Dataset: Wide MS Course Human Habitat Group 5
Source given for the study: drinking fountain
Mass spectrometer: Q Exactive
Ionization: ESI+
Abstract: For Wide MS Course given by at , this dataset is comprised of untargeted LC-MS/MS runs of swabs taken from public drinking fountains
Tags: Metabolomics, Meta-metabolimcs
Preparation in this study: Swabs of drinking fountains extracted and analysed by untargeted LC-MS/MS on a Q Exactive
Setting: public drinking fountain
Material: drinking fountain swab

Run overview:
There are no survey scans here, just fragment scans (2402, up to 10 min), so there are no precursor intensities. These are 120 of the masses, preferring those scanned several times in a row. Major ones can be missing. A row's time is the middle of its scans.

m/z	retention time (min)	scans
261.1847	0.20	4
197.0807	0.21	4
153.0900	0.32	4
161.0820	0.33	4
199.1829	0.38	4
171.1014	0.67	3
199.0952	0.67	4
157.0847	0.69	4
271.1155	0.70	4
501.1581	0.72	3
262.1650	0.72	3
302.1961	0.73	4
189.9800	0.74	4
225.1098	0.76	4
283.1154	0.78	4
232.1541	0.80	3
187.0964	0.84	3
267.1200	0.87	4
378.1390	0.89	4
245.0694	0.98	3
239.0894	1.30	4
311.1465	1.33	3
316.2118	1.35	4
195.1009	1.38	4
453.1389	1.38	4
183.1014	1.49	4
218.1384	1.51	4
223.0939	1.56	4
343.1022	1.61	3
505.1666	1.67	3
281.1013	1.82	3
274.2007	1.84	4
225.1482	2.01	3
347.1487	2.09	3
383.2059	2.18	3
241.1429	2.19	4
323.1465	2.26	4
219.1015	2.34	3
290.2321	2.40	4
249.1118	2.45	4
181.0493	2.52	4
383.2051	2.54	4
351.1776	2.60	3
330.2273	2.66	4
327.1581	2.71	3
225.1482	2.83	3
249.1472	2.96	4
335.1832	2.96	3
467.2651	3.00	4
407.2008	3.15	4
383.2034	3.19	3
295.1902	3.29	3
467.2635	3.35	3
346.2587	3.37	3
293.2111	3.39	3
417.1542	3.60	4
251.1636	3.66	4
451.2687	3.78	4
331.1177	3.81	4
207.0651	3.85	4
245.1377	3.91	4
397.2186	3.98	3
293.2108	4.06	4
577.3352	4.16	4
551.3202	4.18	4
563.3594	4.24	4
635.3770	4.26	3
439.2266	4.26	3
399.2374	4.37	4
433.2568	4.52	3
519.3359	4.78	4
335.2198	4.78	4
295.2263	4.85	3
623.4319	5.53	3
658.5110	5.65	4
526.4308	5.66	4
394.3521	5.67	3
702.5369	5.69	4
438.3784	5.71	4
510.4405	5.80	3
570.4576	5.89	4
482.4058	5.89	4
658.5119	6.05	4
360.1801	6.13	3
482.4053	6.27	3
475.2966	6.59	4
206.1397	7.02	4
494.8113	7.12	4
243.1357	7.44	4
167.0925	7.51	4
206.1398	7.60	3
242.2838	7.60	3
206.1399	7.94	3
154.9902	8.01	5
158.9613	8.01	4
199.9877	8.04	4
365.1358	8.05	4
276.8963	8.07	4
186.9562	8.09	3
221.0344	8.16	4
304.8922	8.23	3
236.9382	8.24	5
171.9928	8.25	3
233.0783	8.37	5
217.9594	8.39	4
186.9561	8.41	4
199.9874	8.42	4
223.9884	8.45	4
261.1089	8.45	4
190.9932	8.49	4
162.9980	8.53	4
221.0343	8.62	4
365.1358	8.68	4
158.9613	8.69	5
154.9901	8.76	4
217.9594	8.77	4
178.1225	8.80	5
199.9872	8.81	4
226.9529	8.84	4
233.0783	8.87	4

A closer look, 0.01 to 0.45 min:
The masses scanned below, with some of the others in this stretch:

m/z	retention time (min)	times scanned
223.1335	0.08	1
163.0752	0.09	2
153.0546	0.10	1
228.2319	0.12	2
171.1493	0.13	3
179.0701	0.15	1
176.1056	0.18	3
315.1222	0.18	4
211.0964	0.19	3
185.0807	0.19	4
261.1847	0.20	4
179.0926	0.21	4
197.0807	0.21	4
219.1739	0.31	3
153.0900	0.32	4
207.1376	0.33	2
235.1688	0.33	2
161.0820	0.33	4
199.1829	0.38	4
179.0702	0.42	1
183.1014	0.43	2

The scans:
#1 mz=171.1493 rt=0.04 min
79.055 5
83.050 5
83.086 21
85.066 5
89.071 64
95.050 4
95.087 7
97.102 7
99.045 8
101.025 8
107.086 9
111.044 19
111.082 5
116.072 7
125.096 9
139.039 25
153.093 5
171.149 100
Likely formula C9H18N2O ([M+H]+, ion C9H19N2O+).
Chance of each structure for C9H18N2O [M+H]+:
- 3-Cyclohexyl-1,1-dimethylurea, CN(C)C(=O)NC1CCCCC1, p=24%
- 1-Cyclohexyl-3-ethylurea, CCNC(=O)NC1CCCCC1, p=5%
- something else, p=71%
Assigned peaks:
- 83.086: C6H11+ (loss of C3H8N2O)
- 89.071: C3H9N2O+ (loss of C6H10)
- 107.086: C8H11+
- 171.149: C9H19N2O+ precursor

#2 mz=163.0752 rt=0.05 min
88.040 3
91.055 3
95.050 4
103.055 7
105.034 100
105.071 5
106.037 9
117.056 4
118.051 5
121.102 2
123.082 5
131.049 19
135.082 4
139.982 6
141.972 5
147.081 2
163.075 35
Likely formula C10H10O2 ([M+H]+, ion C10H11O2+). A better scan would help confirm this.
Chance of each structure for C10H10O2 [M+H]+:
- Allyl benzoate, C=CCOC(=O)c1ccccc1, p=22%
- Benzoylacetone, CC(=O)CC(=O)c1ccccc1, p=14%
- Methylcinnamate, COC(=O)C=Cc1ccccc1, p=5%
- something else, p=59%
Assigned peaks:
- 103.055: C8H7+ (loss of C2H4O2)
- 105.034: C7H5O+ (loss of C3H6O)
- 105.071: C8H9+ (loss of C2H2O2)
- 131.049: C9H7O+ (loss of CH4O)
- 163.075: C10H11O2+ precursor

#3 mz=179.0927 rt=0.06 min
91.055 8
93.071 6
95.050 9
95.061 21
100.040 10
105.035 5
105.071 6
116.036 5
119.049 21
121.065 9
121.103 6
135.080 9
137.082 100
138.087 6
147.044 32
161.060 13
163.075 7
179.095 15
Tentative composition C8H11N4O+. A better scan would help confirm this.
Assigned peaks:
- 95.050: C6H7O+ (loss of C2H4N4)
- 95.061: C5H7N2+ (loss of C3H4N2O)
- 137.082: C6H9N4+ (loss of C2H2O)
- 179.095: C8H11N4O+ precursor

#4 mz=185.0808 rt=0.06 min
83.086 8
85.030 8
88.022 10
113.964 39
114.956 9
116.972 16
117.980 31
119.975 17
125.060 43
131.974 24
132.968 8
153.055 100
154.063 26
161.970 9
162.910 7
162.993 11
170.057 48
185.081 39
Likely formula C9H12O4 ([M+H]+, ion C9H13O4+).
Chance of each structure for C9H12O4 [M+H]+:
- 3,4,5-Trimethoxyphenol, COc1cc(O)cc(OC)c1OC, p=11%
- 2,4,5-trimethoxyphenol, COc1cc(OC)c(OC)cc1O, p=6%
- ubiquinol-0, COc1c(O)cc(C)c(O)c1OC, p=4%
- something else, p=79%
Assigned peaks:
- 83.086: C6H11+ (loss of C3H2O4)
- 125.060: C7H9O2+ (loss of C2H4O2)
- 153.055: C8H9O3+ (loss of CH4O)
- 154.063: C8H10O3+•
- 170.057: C8H10O4+•
- 185.081: C9H13O4+ precursor

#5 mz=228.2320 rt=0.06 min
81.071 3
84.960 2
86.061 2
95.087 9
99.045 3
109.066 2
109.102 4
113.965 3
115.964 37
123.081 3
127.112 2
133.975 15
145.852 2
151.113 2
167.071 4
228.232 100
Ion formula C14H30NO+; adduct and structure open. A better scan would help confirm this.

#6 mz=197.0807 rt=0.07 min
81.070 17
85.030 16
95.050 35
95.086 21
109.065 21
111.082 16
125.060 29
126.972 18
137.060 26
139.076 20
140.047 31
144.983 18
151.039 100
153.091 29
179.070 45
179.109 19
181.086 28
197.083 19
Likely formula C10H12O4 ([M+H]+, ion C10H13O4+).
Assigned peaks:
- 81.070: C6H9+ (loss of C4H4O4)
- 95.050: C6H7O+ (loss of C4H6O3)
- 95.086: C7H11+ (loss of C3H2O4)
- 109.065: C7H9O+ (loss of C3H4O3)
- 125.060: C7H9O2+ (loss of C3H4O2)
- 137.060: C8H9O2+ (loss of C2H4O2)
- 139.076: C8H11O2+ (loss of C2H2O2)
- 140.047: C7H8O3+•
- 151.039: C8H7O3+ (loss of C2H6O)
- 179.070: C10H11O3+ (loss of H2O)

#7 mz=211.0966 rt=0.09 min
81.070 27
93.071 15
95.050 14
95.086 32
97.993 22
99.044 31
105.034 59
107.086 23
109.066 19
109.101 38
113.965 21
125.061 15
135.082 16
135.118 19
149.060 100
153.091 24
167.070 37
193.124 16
Ion formula C11H15O4+; adduct and structure open.
Assigned peaks:
- 81.070: C6H9+ (loss of C5H6O4)
- 95.086: C7H11+ (loss of C4H4O4)
- 99.044: C5H7O2+ (loss of C6H8O2)
- 105.034: C7H5O+ (loss of C4H10O3)
- 107.086: C8H11+ (loss of C3H4O4)
- 109.101: C8H13+ (loss of C3H2O4)
- 149.060: C9H9O2+ (loss of C2H6O2)
- 167.070: C9H11O3+ (loss of C2H4O)

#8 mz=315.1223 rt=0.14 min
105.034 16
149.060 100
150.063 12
[M+H]+ of C18H18O5; probably Diethylene glycol dibenzoate, O=C(OCCOCCOC(=O)c1ccccc1)c1ccccc1 or a near isomer.
Chance of each structure for C18H18O5 [M+H]+:
- Diethylene glycol dibenzoate, O=C(OCCOCCOC(=O)c1ccccc1)c1ccccc1, p=42%
- something else, p=58%
Assigned peaks:
- 105.034: C7H5O+
- 149.060: C9H9O2+ (loss of C9H10O3)

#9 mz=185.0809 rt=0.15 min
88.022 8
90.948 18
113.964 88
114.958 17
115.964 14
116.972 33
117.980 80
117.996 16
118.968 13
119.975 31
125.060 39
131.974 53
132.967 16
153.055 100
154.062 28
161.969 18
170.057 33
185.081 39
Likely formula C9H12O4 ([M+H]+, ion C9H13O4+). Some main peaks are unassigned, so the spectrum may be mixed.

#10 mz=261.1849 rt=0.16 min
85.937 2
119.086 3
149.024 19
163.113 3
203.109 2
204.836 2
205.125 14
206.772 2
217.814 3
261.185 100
Tentative composition C17H25O2+. A better scan would help confirm this.

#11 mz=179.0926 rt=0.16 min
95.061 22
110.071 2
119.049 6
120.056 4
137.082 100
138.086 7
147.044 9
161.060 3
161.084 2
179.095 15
Tentative composition C8H11N4O+.
Assigned peaks:
- 95.061: C5H7N2+ (loss of C3H4N2O)
- 137.082: C6H9N4+ (loss of C2H2O)
- 179.095: C8H11N4O+ precursor

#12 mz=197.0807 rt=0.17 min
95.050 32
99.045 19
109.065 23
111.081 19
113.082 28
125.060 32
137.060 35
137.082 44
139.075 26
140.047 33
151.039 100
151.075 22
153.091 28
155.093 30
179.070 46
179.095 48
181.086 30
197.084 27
Likely formula C10H12O4 ([M+H]+, ion C10H13O4+).
Assigned peaks:
- 95.050: C6H7O+ (loss of C4H6O3)
- 99.045: C5H7O2+ (loss of C5H6O2)
- 109.065: C7H9O+ (loss of C3H4O3)
- 111.081: C7H11O+ (loss of C3H2O3)
- 125.060: C7H9O2+ (loss of C3H4O2)
- 137.060: C8H9O2+ (loss of C2H4O2)
- 139.075: C8H11O2+ (loss of C2H2O2)
- 140.047: C7H8O3+•
- 151.039: C8H7O3+ (loss of C2H6O)
- 151.075: C9H11O2+ (loss of CH2O2)
- 179.070: C10H11O3+ (loss of H2O)

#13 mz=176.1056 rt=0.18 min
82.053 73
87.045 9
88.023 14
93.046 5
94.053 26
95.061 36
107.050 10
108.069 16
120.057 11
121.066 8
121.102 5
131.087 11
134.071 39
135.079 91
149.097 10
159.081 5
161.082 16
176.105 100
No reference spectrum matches. Formula: undetermined. Low-mass fragments fit 134.071 C7H8N3+.

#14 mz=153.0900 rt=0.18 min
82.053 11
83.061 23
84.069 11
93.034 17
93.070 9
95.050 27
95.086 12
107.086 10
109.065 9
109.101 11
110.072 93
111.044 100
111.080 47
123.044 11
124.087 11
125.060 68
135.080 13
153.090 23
Tentative composition C9H13O2+. A better scan would help confirm this.
Chance of each structure for C9H12O2 [M+H]+:
- 3,5-Dimethoxytoluene, COc1cc(C)cc(OC)c1, p=11%
- Trimethylhydroquinone, Cc1cc(O)c(C)c(C)c1O, p=4%
- 4-methyl-2-propylcyclopent-4-ene-1,3-dione, CCCC1C(=O)C=C(C)C1=O, p=4%
- 1-(5-methoxycyclohexa-1,4-dien-1-yl)ethanone, COC1=CCC=C(C(C)=O)C1, p=3%
- something else, p=78%
Assigned peaks:
- 93.034: C6H5O+ (loss of C3H8O)
- 93.070: C7H9+ (loss of C2H4O2)
- 95.050: C6H7O+ (loss of C3H6O)
- 95.086: C7H11+ (loss of C2H2O2)
- 107.086: C8H11+ (loss of CH2O2)
- 109.065: C7H9O+ (loss of C2H4O)
- 109.101: C8H13+ (loss of CO2)
- 111.044: C6H7O2+ (loss of C3H6)
- 111.080: C7H11O+ (loss of C2H2O)
- 123.044: C7H7O2+ (loss of C2H6)
- 125.060: C7H9O2+ (loss of C2H4)

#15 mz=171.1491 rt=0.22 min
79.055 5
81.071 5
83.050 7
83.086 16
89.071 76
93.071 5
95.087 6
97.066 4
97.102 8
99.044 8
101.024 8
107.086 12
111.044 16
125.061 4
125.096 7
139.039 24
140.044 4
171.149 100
Likely formula C9H18N2O ([M+H]+, ion C9H19N2O+).
Chance of each structure for C9H18N2O [M+H]+:
- 3-Cyclohexyl-1,1-dimethylurea, CN(C)C(=O)NC1CCCCC1, p=25%
- 1-Cyclohexyl-3-ethylurea, CCNC(=O)NC1CCCCC1, p=5%
- something else, p=70%
Assigned peaks:
- 83.050: C5H7O+ (loss of C4H12N2)
- 83.086: C6H11+ (loss of C3H8N2O)
- 89.071: C3H9N2O+ (loss of C6H10)
- 97.102: C7H13+ (loss of C2H6N2O)
- 107.086: C8H11+
- 171.149: C9H19N2O+ precursor

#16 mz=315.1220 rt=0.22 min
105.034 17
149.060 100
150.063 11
[M+H]+ of C18H18O5; probably Diethylene glycol dibenzoate, O=C(OCCOCCOC(=O)c1ccccc1)c1ccccc1 or a near isomer.
Chance of each structure for C18H18O5 [M+H]+:
- Diethylene glycol dibenzoate, O=C(OCCOCCOC(=O)c1ccccc1)c1ccccc1, p=42%
- something else, p=58%
Assigned peaks:
- 105.034: C7H5O+
- 149.060: C9H9O2+ (loss of C9H10O3)

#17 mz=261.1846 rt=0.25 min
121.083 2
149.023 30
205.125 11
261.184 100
Tentative composition C17H25O2+. A better scan would help confirm this.

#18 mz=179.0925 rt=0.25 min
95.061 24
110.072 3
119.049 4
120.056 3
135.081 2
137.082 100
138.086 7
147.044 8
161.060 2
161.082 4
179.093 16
Tentative composition C8H11N4O+.
Assigned peaks:
- 95.061: C5H7N2+ (loss of C3H4N2O)
- 137.082: C6H9N4+ (loss of C2H2O)
- 161.082: C8H9N4+ (loss of H2O)
- 179.093: C8H11N4O+ precursor

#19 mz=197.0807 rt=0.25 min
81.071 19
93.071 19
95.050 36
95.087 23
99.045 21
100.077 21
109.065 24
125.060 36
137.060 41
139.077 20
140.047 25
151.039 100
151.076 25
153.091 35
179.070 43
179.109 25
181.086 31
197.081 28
Ion formula C10H13O4+; adduct and structure open.
Chance of each structure for C10H12O4 [M+H]+:
- Cantharidin, CC12C(=O)OC(=O)C1(C)C1CCC2O1, p=26%
- Simple Pyrone 3, COc1cc(=O)oc(C2(C)CO2)c1C, p=7%
- something else, p=67%
Assigned peaks:
- 95.050: C6H7O+ (loss of C4H6O3)
- 109.065: C7H9O+ (loss of C3H4O3)
- 125.060: C7H9O2+ (loss of C3H4O2)
- 137.060: C8H9O2+ (loss of C2H4O2)
- 140.047: C7H8O3+•
- 151.039: C8H7O3+ (loss of C2H6O)
- 151.076: C9H11O2+ (loss of CH2O2)
- 179.070: C10H11O3+ (loss of H2O)
- 197.081: C10H13O4+ precursor

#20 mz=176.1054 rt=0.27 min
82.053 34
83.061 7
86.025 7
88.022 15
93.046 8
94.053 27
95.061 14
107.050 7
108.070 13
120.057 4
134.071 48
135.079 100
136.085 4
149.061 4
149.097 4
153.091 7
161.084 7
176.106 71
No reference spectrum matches. Formula: undetermined. Low-mass fragments fit 134.071 C7H8N3+.

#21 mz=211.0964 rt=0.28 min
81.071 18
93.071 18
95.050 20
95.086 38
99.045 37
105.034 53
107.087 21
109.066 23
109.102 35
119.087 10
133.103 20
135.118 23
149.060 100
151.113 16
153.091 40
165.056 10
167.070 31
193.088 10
Likely formula C11H14O4 ([M+H]+, ion C11H15O4+).
Chance of each structure for C11H14O4 [M+H]+:
- 2-(2-Hydroxyethoxy)ethyl benzoate, O=C(OCCOCCO)c1ccccc1, p=21%
- COc1cc(=O)oc(C)c1C=CC(C)O, p=10%
- 5-[(E)-but-1-enyl]-6-(hydroxymethyl)-4-methoxypyran-2-one, CCC=Cc1c(OC)cc(=O)oc1CO, p=3%
- something else, p=66%
Assigned peaks:
- 95.086: C7H11+ (loss of C4H4O4)
- 99.045: C5H7O2+ (loss of C6H8O2)
- 105.034: C7H5O+ (loss of C4H10O3)
- 109.102: C8H13+ (loss of C3H2O4)
- 119.087: C9H11+ (loss of C2H4O4)
- 149.060: C9H9O2+ (loss of C2H6O2)
- 167.070: C9H11O3+ (loss of C2H4O)

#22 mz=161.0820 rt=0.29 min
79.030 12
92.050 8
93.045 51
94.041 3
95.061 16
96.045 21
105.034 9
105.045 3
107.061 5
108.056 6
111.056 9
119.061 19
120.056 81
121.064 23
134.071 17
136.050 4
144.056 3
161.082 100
Ion formula C8H9N4+; adduct and structure open.
Assigned peaks:
- 79.030: C4H3N2+ (loss of C4H6N2)
- 92.050: C6H6N+ (loss of C2H3N3)
- 93.045: C5H5N2+ (loss of C3H4N2)
- 95.061: C5H7N2+ (loss of C3H2N2)
- 107.061: C6H7N2+ (loss of C2H2N2)
- 108.056: C5H6N3+ (loss of C3H3N)
- 119.061: C7H7N2+ (loss of CH2N2)
- 120.056: C6H6N3+ (loss of C2H3N)
- 121.064: C6H7N3+•
- 134.071: C7H8N3+ (loss of HCN)
- 161.082: C8H9N4+ precursor

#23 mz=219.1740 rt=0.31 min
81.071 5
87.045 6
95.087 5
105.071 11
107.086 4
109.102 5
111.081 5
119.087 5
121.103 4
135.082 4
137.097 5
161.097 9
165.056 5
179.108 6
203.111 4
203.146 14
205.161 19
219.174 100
Tentative composition C15H23O+.

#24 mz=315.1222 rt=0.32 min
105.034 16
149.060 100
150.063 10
[M+H]+ of C18H18O5; probably Diethylene glycol dibenzoate, O=C(OCCOCCOC(=O)c1ccccc1)c1ccccc1 or a near isomer.
Chance of each structure for C18H18O5 [M+H]+:
- Diethylene glycol dibenzoate, O=C(OCCOCCOC(=O)c1ccccc1)c1ccccc1, p=42%
- something else, p=58%
Assigned peaks:
- 105.034: C7H5O+
- 149.060: C9H9O2+ (loss of C9H10O3)

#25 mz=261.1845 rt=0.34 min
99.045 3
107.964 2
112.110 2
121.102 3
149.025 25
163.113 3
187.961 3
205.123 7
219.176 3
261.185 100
Tentative composition C17H25O2+. A better scan would help confirm this.

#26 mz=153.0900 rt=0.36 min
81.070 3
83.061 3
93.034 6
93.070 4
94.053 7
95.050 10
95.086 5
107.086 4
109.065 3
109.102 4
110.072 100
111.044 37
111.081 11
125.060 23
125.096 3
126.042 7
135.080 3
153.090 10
Tentative composition C9H13O2+.

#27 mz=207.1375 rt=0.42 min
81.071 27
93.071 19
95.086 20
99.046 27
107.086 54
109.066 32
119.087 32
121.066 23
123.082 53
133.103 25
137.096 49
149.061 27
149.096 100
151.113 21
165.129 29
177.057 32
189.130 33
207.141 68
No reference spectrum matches. Formula: undetermined. Low-mass fragments fit 107.086 C8H11+, 95.086 C7H11+, 93.071 C7H9+.

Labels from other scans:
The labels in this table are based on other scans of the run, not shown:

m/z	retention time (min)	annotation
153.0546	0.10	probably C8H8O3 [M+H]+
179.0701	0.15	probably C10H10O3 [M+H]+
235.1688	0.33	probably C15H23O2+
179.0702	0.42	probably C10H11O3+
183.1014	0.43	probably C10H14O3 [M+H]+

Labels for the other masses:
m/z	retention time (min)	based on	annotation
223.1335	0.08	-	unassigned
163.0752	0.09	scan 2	probably C10H10O2 [M+H]+
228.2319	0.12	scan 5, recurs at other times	probably C14H30NO+ (perhaps background, or a peak's tail)
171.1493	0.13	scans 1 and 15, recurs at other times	probably C9H18N2O [M+H]+ (perhaps background, or a peak's tail)
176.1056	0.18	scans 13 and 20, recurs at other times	unassigned (perhaps background, or a peak's tail)
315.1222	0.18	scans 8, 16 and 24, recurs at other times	likely Diethylene glycol dibenzoate or an isomer, C18H18O5 [M+H]+, usually a lab contaminant (perhaps background, or a peak's tail)
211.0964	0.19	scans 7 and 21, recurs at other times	probably C11H14O4 [M+H]+ (perhaps background, or a peak's tail)
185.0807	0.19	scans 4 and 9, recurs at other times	probably C9H12O4 [M+H]+ (perhaps background, or a peak's tail)
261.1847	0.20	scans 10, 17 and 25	tentatively C17H25O2+
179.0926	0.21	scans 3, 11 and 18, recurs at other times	tentatively C8H11N4O+ (perhaps background, or a peak's tail)
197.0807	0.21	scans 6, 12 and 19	probably C10H12O4 [M+H]+
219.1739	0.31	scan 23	tentatively C15H23O+
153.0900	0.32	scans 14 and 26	tentatively C9H13O2+
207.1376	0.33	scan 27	unassigned
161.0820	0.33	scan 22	C8H9N4+
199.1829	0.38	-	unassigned